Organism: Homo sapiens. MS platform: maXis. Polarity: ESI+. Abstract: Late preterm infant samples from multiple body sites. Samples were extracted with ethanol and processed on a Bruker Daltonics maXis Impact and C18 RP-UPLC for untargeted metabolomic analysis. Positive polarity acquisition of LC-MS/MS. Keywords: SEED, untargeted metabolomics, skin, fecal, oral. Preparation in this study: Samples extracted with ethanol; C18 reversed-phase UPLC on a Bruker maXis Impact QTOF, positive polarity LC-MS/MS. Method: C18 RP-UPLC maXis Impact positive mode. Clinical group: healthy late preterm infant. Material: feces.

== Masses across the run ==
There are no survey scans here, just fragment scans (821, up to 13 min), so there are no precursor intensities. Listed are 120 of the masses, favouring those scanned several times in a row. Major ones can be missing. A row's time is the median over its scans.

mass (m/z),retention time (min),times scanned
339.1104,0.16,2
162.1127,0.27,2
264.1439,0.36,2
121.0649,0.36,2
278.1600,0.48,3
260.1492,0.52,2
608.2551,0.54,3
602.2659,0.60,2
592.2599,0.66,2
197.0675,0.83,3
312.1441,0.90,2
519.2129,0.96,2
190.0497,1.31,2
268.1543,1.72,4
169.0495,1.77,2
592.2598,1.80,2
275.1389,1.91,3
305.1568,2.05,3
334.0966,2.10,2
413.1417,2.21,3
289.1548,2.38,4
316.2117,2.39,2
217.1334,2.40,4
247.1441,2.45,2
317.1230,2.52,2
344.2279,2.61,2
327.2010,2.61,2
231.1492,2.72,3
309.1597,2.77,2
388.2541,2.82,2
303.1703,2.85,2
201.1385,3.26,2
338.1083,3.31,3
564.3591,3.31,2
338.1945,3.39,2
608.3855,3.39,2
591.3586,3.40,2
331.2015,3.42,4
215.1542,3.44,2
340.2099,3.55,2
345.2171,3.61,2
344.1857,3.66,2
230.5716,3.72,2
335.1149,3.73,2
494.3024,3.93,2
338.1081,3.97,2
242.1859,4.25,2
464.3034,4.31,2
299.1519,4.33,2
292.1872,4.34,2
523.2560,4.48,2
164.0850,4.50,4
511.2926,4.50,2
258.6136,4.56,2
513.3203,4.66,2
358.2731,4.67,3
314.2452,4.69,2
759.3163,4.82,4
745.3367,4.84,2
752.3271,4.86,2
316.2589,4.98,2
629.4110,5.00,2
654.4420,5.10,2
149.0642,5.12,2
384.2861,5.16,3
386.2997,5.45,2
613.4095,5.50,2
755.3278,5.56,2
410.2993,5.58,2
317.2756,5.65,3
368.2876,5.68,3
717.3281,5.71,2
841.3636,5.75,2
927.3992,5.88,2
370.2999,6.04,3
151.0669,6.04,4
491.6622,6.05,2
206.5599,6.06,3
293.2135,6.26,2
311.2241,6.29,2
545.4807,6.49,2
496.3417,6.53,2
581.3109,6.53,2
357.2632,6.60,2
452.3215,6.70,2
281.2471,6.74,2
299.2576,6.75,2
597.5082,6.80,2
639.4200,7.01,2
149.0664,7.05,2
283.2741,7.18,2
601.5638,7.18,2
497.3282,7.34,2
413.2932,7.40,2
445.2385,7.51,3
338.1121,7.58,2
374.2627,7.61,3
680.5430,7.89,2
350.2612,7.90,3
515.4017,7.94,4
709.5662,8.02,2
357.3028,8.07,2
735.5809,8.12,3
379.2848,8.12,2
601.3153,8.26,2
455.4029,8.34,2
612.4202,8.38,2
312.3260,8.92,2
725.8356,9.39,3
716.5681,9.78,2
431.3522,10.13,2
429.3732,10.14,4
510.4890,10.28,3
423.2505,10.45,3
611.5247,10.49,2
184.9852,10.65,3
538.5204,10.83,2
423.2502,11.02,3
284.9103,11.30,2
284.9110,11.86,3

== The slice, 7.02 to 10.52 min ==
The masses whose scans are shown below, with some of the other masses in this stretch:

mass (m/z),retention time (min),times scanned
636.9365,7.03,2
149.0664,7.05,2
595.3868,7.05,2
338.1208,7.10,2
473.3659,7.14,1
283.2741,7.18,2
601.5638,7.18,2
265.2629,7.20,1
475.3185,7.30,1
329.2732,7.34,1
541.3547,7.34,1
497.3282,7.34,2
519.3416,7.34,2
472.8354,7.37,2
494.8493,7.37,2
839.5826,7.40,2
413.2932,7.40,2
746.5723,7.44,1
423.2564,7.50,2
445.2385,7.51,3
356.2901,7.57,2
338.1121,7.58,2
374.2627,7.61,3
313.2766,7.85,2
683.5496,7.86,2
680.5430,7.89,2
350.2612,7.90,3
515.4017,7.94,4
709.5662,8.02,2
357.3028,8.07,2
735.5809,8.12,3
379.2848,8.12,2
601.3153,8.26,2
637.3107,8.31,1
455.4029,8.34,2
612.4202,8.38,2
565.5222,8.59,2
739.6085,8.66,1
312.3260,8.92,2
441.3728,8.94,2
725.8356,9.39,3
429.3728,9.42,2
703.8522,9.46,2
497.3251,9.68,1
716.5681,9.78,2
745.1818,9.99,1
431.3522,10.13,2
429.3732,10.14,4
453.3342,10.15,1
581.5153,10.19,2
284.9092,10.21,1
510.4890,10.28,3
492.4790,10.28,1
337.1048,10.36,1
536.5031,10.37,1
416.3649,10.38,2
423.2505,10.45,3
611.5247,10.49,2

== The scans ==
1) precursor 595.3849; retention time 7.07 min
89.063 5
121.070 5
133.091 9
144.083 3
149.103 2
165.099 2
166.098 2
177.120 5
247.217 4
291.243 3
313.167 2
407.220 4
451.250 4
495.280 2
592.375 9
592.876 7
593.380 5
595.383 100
Tentative composition C31H56NaO9+. This scan alone may not settle the call.

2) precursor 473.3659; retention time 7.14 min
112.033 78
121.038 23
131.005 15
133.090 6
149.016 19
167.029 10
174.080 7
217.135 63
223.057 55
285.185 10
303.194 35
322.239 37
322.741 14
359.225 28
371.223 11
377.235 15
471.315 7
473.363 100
Tentative composition C30H49O4+. This scan alone may not settle the call. Some main peaks are unassigned, so the spectrum may be mixed.

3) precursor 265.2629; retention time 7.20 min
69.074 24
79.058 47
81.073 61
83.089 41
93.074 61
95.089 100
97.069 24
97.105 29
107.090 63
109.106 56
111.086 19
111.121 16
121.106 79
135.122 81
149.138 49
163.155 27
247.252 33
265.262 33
Tentative composition C17H33N2+. Some main peaks are unassigned, so the spectrum may be mixed.

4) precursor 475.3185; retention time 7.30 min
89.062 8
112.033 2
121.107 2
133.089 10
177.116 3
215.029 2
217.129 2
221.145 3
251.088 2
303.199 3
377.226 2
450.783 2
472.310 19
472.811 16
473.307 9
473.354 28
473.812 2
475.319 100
Tentative composition C27H43N2O5+. The call may need more than this one scan.

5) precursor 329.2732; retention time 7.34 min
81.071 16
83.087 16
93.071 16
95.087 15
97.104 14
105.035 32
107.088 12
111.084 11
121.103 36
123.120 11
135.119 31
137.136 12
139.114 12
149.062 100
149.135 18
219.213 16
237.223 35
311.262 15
Neutral losses: H2O to 311.262. Fragments with one fitting formula: 83.087 C6H11+. Formula: undetermined. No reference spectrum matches.

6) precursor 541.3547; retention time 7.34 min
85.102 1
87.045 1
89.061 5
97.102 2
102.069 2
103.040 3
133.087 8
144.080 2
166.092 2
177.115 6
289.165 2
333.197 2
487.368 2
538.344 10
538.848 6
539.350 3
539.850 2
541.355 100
Fragments with one fitting formula: 103.040 C4H7O3+, 97.102 C7H13+, 89.061 C4H9O2+, 87.045 C4H7O2+, 85.102 C6H13+. Formula: undetermined. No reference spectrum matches.

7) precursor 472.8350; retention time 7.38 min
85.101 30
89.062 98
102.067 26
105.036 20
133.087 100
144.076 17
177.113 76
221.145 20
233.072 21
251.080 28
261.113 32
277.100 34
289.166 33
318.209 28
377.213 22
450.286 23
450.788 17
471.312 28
Fragments with one fitting formula: 144.076 C5H10N3O2+, 133.087 C6H13O3+, 85.101 C6H13+. Formula: undetermined. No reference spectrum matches.

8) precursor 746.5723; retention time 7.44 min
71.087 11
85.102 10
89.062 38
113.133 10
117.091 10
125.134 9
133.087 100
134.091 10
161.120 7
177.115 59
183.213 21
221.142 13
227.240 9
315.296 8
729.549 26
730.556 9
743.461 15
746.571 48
Fragments with one fitting formula: 125.134 C9H17+, 117.091 C6H13O2+, 113.133 C8H17+. Formula: undetermined. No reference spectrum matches.

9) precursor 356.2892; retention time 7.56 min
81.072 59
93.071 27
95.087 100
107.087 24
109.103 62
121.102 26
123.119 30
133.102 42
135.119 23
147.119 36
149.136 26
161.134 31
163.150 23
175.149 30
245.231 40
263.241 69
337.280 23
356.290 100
Fragments with one fitting formula: 133.102 C10H13+, 121.102 C9H13+, 93.071 C7H9+. Formula: undetermined. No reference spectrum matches.

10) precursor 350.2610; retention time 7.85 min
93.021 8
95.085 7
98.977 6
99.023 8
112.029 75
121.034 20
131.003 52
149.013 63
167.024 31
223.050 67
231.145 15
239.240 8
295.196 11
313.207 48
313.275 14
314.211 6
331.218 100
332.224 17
Fragments with one fitting formula: 95.085 C7H11+. Formula: undetermined. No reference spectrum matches.

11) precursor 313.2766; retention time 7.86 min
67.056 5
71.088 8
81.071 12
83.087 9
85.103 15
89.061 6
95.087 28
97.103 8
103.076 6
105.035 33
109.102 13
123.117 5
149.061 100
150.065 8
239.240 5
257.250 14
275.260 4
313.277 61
Fragments with one fitting formula: 109.102 C8H13+, 103.076 C5H11O2+, 81.071 C6H9+. Formula: undetermined. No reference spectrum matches.

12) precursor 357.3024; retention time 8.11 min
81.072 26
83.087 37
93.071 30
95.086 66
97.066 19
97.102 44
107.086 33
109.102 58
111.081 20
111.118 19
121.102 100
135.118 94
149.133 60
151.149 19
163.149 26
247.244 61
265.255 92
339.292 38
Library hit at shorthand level: MG 18:1 | C21H40O4 | [M+H]+.
Peak formulas, by exact mass: m/z 163.149 C12H19+ | m/z 151.149 C11H19+ | m/z 149.133 C11H17+ | m/z 135.118 C10H15+ | m/z 121.102 C9H13+ | m/z 111.081 C7H11O+ | m/z 109.102 C8H13+ | m/z 107.086 C8H11+ | m/z 97.102 C7H13+ | m/z 95.086 C7H11+ | m/z 93.071 C7H9+

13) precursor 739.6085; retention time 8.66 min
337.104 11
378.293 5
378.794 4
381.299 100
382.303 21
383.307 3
Ion formula C42H84NaO8+; adduct and structure open.

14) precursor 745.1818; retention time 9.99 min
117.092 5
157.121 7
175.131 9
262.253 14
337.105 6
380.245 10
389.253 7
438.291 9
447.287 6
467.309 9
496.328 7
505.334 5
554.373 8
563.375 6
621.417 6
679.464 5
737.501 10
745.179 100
Fragments with one fitting formula: 117.092 C6H13O2+. Formula: undetermined. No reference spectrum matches.

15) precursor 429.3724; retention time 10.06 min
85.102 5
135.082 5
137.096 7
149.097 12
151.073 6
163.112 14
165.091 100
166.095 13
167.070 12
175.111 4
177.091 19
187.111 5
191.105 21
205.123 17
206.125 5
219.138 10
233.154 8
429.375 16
Tentative composition C29H49O2+.
Peak formulas, by exact mass: m/z 429.375 C29H49O2+ precursor | m/z 233.154 C15H21O2+ | m/z 219.138 C14H19O2+ | m/z 205.123 C13H17O2+ | m/z 177.091 C11H13O2+ | m/z 175.111 C12H15O+ | m/z 165.091 C10H13O2+ | m/z 163.112 C11H15O+ | m/z 137.096 C9H13O+

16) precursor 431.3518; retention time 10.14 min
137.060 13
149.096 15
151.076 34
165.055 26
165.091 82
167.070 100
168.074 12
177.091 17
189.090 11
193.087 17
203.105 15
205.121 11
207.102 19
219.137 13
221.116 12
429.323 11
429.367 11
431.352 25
Tentative composition C28H47O3+.
Peak formulas, by exact mass: m/z 431.352 C28H47O3+ precursor | m/z 207.102 C12H15O3+ | m/z 193.087 C11H13O3+ | m/z 177.091 C11H13O2+ | m/z 167.070 C9H11O3+ | m/z 165.091 C10H13O2+ | m/z 165.055 C9H9O3+ | m/z 151.076 C9H11O2+ | m/z 149.096 C10H13O+ | m/z 137.060 C8H9O2+

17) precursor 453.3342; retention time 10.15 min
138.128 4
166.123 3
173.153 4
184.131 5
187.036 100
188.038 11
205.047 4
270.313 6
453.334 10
Tentative composition C28H46NaO3+.
Possible structures for C28H46O3 [M+Na]+ (probability): Cc1c(O)cc2c(c1C=O)OC(C)(CCCC(C)CCCC(C)CCCC(C)C)CC2 11% | Cc1cc(O)c(C=O)c2c1OC(C)(CCCC(C)CCCC(C)CCCC(C)C)CC2 10% | CC(=O)c1c(O)ccc2c1OC(C)(CCCC(C)CCCC(C)CCCC(C)C)CC2 6% | CC(=O)c1cc2c(cc1O)OC(C)(CCCC(C)CCCC(C)CCCC(C)C)CC2 4% | none of these 69%
Peak formulas, by exact mass: m/z 453.334 C28H46NaO3+ precursor | m/z 187.036 C9H8NaO3+

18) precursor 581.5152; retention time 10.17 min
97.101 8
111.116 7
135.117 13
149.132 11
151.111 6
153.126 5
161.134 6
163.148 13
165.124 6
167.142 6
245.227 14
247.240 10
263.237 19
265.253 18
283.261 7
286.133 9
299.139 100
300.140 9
Ion formula C36H69O5+; adduct and structure open. This scan alone may not settle the call. Some main peaks are unassigned, so the spectrum may be mixed.

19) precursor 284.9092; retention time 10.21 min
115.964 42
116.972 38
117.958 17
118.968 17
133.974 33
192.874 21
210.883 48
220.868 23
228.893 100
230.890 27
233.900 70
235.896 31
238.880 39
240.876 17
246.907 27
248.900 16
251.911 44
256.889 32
Likely inorganic or metal-containing ion.

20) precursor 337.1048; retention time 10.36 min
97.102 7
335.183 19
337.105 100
Tentative composition C18H18NaO5+. This scan alone may not settle the call.

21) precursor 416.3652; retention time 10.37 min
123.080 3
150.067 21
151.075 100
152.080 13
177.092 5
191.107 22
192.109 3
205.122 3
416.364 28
Tentative formulas, best first: C24H51NO2P+ 0.10. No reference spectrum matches.

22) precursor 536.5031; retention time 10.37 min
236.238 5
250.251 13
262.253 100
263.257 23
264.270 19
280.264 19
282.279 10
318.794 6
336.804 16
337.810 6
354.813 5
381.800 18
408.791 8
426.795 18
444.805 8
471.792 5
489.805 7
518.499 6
C34H66NO3+; most likely C34H65NO3 as [M+H]+. No structure assigned. This scan alone may not settle the call.
Peak formulas, by exact mass: m/z 282.279 C18H36NO+ | m/z 280.264 C18H34NO+ | m/z 264.270 C18H34N+ | m/z 262.253 C18H32N+ | m/z 236.238 C16H30N+

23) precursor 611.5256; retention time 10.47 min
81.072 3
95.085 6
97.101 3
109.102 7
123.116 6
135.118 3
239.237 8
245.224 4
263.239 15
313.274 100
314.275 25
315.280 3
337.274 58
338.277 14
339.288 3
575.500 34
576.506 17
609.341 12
Fragments with one fitting formula: 123.116 C9H15+, 109.102 C8H13+, 95.085 C7H11+. Formula: undetermined. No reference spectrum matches.

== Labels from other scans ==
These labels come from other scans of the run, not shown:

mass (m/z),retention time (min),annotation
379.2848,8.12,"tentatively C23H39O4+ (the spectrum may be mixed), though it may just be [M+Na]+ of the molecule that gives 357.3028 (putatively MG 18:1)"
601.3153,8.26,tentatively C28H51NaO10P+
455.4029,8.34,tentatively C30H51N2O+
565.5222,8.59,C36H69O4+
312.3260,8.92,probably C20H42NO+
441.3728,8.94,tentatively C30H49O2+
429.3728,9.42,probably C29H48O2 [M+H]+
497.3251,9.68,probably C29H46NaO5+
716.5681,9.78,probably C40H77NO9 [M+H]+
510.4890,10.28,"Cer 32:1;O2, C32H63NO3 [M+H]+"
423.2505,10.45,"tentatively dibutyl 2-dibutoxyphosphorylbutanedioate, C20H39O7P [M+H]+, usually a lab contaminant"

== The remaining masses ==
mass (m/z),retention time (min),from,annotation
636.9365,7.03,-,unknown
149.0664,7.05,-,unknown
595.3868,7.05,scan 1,tentatively C31H56NaO9+
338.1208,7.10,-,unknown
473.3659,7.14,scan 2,tentatively C30H49O4+ (the spectrum may be mixed)
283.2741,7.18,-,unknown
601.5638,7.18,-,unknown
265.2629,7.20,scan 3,tentatively C17H33N2+ (the spectrum may be mixed)
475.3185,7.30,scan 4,tentatively C27H43N2O5+
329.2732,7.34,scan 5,unknown
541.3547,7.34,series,"likely a PEG-type polymer or detergent, one of a series 44.026 Da apart in neutral mass"
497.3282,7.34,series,"likely a PEG-type polymer or detergent, one of a series 44.026 Da apart in neutral mass"
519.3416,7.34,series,"likely a PEG-type polymer or detergent, one of a series 44.026 Da apart in neutral mass"
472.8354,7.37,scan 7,unknown
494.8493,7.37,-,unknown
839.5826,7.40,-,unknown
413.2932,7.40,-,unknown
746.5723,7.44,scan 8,unknown
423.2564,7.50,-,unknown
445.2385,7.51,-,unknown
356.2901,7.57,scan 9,unknown
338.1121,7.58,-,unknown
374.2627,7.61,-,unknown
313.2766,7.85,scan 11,unknown
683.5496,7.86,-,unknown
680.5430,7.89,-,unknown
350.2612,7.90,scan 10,unknown
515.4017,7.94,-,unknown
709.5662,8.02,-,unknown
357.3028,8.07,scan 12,"putatively MG 18:1, C21H40O4 [M+H]+"
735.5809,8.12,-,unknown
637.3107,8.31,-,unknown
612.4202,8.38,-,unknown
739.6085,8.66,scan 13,C42H84NaO8+
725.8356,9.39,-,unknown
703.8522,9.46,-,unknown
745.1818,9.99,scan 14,unknown
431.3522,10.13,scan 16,tentatively C28H47O3+
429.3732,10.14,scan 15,tentatively C29H49O2+
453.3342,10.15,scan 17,tentatively C28H46NaO3+
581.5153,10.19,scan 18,probably C36H69O5+ (the spectrum may be mixed)
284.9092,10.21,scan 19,probably an inorganic or metal-containing ion
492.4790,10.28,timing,probably [M+H-H2O]+ of the molecule that gives 510.4890 (Cer 32:1;O2)
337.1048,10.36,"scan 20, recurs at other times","tentatively C18H18NaO5+ (perhaps background, or a peak's tail)"
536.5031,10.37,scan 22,probably C34H65NO3 [M+H]+
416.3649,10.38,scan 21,unknown
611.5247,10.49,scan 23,unknown

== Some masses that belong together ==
- At 10.28 min, 2 masses probably come from one molecule, Cer 32:1;O2 (C32H63NO3): 510.4890 [M+H]+ and 492.4790 [M+H-H2O]+.